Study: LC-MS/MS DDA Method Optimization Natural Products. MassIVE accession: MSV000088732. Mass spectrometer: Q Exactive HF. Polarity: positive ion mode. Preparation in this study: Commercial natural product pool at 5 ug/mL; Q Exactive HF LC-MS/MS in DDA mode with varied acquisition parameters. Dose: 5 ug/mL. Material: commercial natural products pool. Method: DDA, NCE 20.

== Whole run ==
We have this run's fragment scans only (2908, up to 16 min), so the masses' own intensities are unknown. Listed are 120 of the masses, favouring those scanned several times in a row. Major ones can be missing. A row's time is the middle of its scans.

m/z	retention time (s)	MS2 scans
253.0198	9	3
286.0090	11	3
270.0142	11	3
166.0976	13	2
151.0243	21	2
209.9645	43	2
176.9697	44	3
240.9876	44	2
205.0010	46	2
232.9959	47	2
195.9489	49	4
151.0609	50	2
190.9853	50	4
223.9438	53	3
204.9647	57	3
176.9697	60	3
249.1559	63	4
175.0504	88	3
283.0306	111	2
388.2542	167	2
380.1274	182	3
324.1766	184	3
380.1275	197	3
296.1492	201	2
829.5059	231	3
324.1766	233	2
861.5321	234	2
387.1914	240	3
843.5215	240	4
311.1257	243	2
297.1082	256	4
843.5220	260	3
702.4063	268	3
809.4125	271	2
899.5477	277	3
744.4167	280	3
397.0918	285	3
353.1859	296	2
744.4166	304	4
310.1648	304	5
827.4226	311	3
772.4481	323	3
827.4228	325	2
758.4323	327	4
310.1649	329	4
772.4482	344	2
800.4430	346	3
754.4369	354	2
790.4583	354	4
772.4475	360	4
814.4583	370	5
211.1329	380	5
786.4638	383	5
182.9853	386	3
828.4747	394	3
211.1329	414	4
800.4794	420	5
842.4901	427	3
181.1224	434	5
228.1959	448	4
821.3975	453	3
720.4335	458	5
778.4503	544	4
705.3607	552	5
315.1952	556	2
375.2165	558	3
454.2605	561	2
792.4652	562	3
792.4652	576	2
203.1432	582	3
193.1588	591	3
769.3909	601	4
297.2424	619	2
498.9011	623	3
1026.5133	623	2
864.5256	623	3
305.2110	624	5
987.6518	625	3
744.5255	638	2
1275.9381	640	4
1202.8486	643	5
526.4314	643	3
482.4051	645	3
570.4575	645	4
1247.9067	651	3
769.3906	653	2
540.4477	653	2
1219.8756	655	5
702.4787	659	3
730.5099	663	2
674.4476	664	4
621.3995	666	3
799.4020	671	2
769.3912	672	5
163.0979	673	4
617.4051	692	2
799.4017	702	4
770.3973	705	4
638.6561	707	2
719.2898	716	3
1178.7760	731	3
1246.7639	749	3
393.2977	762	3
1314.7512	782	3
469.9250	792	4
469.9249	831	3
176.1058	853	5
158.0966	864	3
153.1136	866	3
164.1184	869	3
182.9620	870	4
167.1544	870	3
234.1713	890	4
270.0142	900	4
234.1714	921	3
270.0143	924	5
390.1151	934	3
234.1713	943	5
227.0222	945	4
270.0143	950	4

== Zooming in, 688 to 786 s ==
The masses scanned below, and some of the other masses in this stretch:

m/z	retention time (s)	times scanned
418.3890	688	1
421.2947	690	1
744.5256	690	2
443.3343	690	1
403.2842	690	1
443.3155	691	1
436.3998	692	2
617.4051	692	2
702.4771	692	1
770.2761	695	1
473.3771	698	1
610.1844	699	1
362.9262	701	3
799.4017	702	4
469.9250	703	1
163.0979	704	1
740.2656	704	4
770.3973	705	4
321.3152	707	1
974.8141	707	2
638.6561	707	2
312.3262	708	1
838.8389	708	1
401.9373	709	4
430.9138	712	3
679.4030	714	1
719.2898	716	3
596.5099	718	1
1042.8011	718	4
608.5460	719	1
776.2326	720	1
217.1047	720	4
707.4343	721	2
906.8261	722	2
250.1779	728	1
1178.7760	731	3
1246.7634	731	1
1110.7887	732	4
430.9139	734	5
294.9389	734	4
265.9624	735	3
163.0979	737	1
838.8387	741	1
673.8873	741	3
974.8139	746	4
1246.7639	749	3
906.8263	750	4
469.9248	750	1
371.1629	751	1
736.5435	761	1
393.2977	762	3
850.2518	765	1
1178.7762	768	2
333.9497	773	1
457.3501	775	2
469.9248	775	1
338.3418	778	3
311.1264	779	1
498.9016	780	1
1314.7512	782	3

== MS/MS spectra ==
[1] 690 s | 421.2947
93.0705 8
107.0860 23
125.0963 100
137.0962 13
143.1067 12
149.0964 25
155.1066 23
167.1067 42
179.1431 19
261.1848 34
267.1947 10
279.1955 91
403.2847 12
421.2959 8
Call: Ion formula probably C25H41O5+. Confidence 0.77.
Peaks:
- 421.2959 C25H41O5+ (precursor)
- 403.2847 C25H39O4+
- 279.1955 C17H27O3+
- 261.1848 C17H25O2+
- 179.1431 C12H19O+
- 167.1067 C10H15O2+
- 155.1066 C9H15O2+
- 149.0964 C10H13O+
- 143.1067 C8H15O2+
- 137.0962 C9H13O+
- 125.0963 C8H13O+
- 107.0860 C8H11+
- 93.0705 C7H9+

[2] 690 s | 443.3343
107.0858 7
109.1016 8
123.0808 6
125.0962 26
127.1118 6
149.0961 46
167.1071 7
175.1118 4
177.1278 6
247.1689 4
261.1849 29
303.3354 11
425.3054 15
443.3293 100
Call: Low-mass fragments fit 167.1071 C10H15O2+, 149.0961 C10H13O+, 127.1118 C8H15O+, 125.0962 C8H13O+, 123.0808 C8H11O+, 109.1016 C8H13+, 107.0858 C8H11+. Formula: undetermined. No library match.

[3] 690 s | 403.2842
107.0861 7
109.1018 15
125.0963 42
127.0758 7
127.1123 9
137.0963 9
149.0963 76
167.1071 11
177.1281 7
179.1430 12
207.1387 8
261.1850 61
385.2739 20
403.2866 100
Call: The ion is C25H39O4+. Confidence 0.94.
Peaks:
- 403.2866 C25H39O4+ (precursor)
- 385.2739 C25H37O3+
- 261.1850 C17H25O2+
- 207.1387 C13H19O2+
- 179.1430 C12H19O+
- 177.1281 C12H17O+
- 167.1071 C10H15O2+
- 149.0963 C10H13O+
- 137.0963 C9H13O+
- 127.1123 C8H15O+
- 127.0758 C7H11O2+
- 125.0963 C8H13O+
- 109.1018 C8H13+
- 107.0861 C8H11+

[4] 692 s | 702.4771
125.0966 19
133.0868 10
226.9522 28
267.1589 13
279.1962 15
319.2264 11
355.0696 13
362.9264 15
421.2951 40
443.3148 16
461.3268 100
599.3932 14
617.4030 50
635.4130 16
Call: The ion is C37H68NO11+.

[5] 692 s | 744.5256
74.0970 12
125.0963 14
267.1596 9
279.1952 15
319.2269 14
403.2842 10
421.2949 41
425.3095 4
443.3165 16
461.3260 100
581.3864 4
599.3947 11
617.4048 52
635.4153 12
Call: The ion is C40H74NO11+. A better scan would help confirm this. Some main peaks are unassigned, so the spectrum may be mixed.

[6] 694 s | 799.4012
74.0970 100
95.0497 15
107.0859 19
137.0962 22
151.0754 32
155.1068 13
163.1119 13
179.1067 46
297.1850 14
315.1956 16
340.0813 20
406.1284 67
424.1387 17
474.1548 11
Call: Ion formula probably C42H59N2O13+. Confidence 0.56.
Peaks:
- 424.1387 C23H22NO7+
- 406.1284 C23H20NO6+
- 340.0813 C18H14NO6+
- 315.1956 C20H27O3+
- 297.1850 C20H25O2+
- 179.1067 C11H15O2+
- 163.1119 C11H15O+
- 155.1068 C9H15O2+
- 151.0754 C9H11O2+
- 137.0962 C9H13O+
- 107.0859 C8H11+
- 95.0497 C6H7O+
- 74.0970 C4H12N+

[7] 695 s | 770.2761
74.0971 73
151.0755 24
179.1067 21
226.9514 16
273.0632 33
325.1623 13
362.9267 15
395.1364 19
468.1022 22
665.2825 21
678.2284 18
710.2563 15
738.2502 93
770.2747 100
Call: Mass differences fit CH4O to 738.2502, C2H4O2 to 710.2563. Low-mass fragments fit 151.0755 C9H11O2+. Formula: undetermined. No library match.

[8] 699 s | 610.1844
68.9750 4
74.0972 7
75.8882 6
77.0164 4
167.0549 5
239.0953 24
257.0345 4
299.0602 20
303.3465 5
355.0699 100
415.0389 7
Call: Likely siloxane background ion. Confidence 0.95.

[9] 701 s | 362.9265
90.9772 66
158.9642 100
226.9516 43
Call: Likely salt cluster ion. Confidence 0.97.

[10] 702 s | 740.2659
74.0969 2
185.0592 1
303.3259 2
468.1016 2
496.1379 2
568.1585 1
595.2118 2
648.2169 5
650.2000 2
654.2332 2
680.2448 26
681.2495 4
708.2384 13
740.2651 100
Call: Mass differences fit C2H4O2 to 680.2448. Low-mass fragments fit 74.0969 C4H12N+. Formula: undetermined. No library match.

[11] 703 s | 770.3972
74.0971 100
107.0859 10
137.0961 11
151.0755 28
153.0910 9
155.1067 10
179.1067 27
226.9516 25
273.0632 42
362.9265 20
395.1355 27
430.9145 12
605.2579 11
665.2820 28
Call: Low-mass fragments fit 155.1067 C9H15O2+, 151.0755 C9H11O2+, 137.0961 C9H13O+, 107.0859 C8H11+. Formula: undetermined. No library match.

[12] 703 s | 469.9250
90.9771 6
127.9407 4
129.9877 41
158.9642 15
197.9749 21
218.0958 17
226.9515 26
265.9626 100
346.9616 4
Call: Likely inorganic or metal-containing ion. Confidence 0.80.

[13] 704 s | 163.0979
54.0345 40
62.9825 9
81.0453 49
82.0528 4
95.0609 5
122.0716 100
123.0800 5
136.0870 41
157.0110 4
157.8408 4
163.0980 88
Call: The ion is C8H11N4+. Confidence 1.00.
Peaks:
- 163.0980 C8H11N4+ (precursor)
- 136.0870 C7H10N3+
- 122.0716 C6H8N3+
- 95.0609 C5H7N2+
- 81.0453 C4H5N2+
- 54.0345 C3H4N+

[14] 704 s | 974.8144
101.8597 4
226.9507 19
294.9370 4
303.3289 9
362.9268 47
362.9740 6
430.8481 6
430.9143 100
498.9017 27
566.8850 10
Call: Likely salt cluster ion. Confidence 0.65.

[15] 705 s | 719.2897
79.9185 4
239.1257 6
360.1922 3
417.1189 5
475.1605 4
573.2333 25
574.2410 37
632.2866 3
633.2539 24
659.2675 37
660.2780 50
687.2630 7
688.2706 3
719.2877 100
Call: Mass differences fit CH4O to 687.2630, C6H10O4 to 573.2333. Formula: undetermined. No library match.

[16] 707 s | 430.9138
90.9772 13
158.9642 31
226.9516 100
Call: Likely salt cluster ion. Confidence 0.80.

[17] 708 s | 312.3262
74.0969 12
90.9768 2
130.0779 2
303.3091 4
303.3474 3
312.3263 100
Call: Ion C20H42NO+, likely [M+H]+ of C20H41NO; structure open. Confidence 0.84.
Peaks:
- 312.3263 C20H42NO+ (precursor)
- 74.0969 C4H12N+
Candidates for C20H41NO [M+H]+, with the chance of each:
- N,N-diethylhexadecanamide, CCCCCCCCCCCCCCCC(=O)N(CC)CC, p=0.40
- not listed, p=0.60

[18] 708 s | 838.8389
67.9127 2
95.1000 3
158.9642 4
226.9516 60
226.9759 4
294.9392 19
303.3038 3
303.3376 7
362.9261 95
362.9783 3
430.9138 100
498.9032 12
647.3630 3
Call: Likely salt cluster ion. Confidence 0.89.

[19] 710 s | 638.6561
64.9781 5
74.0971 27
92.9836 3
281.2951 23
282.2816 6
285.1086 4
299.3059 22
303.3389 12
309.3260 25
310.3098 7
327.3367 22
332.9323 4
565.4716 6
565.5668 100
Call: Tentative formulas, best first: C40H84N3O2+, score 0.44. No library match.

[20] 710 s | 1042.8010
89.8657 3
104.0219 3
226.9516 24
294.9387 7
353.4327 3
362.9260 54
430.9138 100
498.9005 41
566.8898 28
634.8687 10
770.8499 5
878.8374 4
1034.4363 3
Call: Likely salt cluster ion. Confidence 0.95.

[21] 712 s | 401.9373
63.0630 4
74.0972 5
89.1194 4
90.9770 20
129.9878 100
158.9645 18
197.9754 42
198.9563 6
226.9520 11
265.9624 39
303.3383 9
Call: Likely inorganic or metal-containing ion. Confidence 0.80.

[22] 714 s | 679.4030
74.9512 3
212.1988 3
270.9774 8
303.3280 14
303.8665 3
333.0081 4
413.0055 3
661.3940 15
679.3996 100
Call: Ion formula probably C35H60NaO11+.

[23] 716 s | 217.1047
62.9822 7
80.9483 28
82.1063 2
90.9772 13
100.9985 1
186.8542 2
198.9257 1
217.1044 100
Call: Likely inorganic or metal-containing ion. A better scan would help confirm this. Confidence 0.78.

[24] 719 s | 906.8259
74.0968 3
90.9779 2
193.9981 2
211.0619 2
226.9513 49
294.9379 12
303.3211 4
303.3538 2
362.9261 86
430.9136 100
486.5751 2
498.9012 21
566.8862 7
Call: Likely salt cluster ion. Confidence 0.90.

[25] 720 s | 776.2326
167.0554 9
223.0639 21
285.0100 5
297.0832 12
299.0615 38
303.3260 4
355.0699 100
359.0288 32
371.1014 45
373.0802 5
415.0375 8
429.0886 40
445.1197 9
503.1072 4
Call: Likely siloxane background ion. Confidence 0.95.

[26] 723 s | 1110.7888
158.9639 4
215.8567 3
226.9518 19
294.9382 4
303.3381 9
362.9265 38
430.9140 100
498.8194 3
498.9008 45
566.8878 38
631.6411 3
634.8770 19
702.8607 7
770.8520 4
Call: Likely salt cluster ion. Confidence 0.90.

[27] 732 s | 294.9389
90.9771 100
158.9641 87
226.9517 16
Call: Likely salt cluster ion. Confidence 0.80.

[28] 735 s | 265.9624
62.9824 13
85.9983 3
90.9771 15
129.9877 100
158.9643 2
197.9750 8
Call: Likely inorganic or metal-containing ion. Confidence 0.80.

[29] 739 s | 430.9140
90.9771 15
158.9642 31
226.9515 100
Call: Likely salt cluster ion. Confidence 0.80.

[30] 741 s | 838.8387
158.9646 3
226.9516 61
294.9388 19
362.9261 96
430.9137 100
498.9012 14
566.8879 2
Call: Likely salt cluster ion. Confidence 0.89.

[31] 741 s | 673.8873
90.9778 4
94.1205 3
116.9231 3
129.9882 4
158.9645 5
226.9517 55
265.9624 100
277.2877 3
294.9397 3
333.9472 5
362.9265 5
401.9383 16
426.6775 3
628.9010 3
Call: Likely inorganic or metal-containing ion. Confidence 0.80.

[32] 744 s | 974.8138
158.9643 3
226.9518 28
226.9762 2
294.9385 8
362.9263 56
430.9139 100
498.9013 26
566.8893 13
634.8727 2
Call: Likely salt cluster ion. Confidence 0.65.

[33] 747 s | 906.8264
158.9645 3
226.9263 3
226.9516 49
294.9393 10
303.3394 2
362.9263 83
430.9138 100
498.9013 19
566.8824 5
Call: Likely salt cluster ion. Confidence 0.90.

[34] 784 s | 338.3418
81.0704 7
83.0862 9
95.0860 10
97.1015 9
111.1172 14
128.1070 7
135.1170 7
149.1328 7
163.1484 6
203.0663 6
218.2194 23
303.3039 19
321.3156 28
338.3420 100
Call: A weak lead: FA 22:1 amide, C22H43NO, [M+H]+. Confidence 0.60.
Peaks:
- 338.3420 C22H44NO+ (precursor)
- 321.3156 C22H41O+
- 163.1484 C12H19+
- 149.1328 C11H17+
- 135.1170 C10H15+
- 128.1070 C7H14NO+
- 111.1172 C8H15+
- 97.1015 C7H13+
- 95.0860 C7H11+
- 83.0862 C6H11+
- 81.0704 C6H9+

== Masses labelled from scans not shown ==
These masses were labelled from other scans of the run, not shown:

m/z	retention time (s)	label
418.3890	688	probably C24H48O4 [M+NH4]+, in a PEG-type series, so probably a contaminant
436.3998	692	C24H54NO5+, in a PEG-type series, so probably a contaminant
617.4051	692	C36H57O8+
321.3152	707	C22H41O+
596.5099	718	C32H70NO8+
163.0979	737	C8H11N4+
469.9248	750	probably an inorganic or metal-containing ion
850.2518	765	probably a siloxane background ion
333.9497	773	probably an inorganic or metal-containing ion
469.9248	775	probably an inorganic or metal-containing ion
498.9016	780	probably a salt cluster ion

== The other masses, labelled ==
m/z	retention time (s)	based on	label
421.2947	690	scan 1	tentatively C25H41O5+
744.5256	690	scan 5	probably C40H74NO11+ (the spectrum may be mixed)
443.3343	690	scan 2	unknown
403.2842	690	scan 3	C25H39O4+
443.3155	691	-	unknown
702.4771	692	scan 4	probably C37H68NO11+
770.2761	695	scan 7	unknown
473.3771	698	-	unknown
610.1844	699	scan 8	probably a siloxane background ion
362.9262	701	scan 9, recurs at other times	probably a salt cluster ion (perhaps background, or a peak's tail)
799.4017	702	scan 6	tentatively C42H59N2O13+
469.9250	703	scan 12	probably an inorganic or metal-containing ion
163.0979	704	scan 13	C8H11N4+
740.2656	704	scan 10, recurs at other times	unknown (perhaps background, or a peak's tail)
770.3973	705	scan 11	unknown
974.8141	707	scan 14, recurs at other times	probably a salt cluster ion (perhaps background, or a peak's tail)
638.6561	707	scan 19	unknown
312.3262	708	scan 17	probably C20H41NO [M+H]+
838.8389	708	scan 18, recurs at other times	probably a salt cluster ion (perhaps background, or a peak's tail)
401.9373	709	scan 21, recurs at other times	probably an inorganic or metal-containing ion (perhaps background, or a peak's tail)
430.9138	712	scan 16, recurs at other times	probably a salt cluster ion (perhaps background, or a peak's tail)
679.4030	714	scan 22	tentatively C35H60NaO11+
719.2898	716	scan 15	unknown
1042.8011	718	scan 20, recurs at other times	probably a salt cluster ion (perhaps background, or a peak's tail)
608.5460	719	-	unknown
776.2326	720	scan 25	probably a siloxane background ion
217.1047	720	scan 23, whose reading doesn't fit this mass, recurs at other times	unknown (perhaps background, or a peak's tail)
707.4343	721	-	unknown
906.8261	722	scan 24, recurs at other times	probably a salt cluster ion (perhaps background, or a peak's tail)
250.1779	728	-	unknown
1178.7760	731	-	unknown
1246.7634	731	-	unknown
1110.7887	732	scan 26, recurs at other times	probably a salt cluster ion (perhaps background, or a peak's tail)
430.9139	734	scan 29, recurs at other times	probably a salt cluster ion (perhaps background, or a peak's tail)
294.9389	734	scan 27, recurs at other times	probably a salt cluster ion (perhaps background, or a peak's tail)
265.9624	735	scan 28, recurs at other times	probably an inorganic or metal-containing ion (perhaps background, or a peak's tail)
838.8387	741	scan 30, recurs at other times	probably a salt cluster ion (perhaps background, or a peak's tail)
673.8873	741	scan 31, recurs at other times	probably an inorganic or metal-containing ion (perhaps background, or a peak's tail)
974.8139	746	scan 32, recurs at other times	probably a salt cluster ion (perhaps background, or a peak's tail)
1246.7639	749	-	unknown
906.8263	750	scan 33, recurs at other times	probably a salt cluster ion (perhaps background, or a peak's tail)
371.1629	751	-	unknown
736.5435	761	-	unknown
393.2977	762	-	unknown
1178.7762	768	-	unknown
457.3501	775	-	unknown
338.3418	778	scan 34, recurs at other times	tentatively FA 22:1 amide, C22H43NO [M+H]+, usually a lab contaminant (perhaps background, or a peak's tail)
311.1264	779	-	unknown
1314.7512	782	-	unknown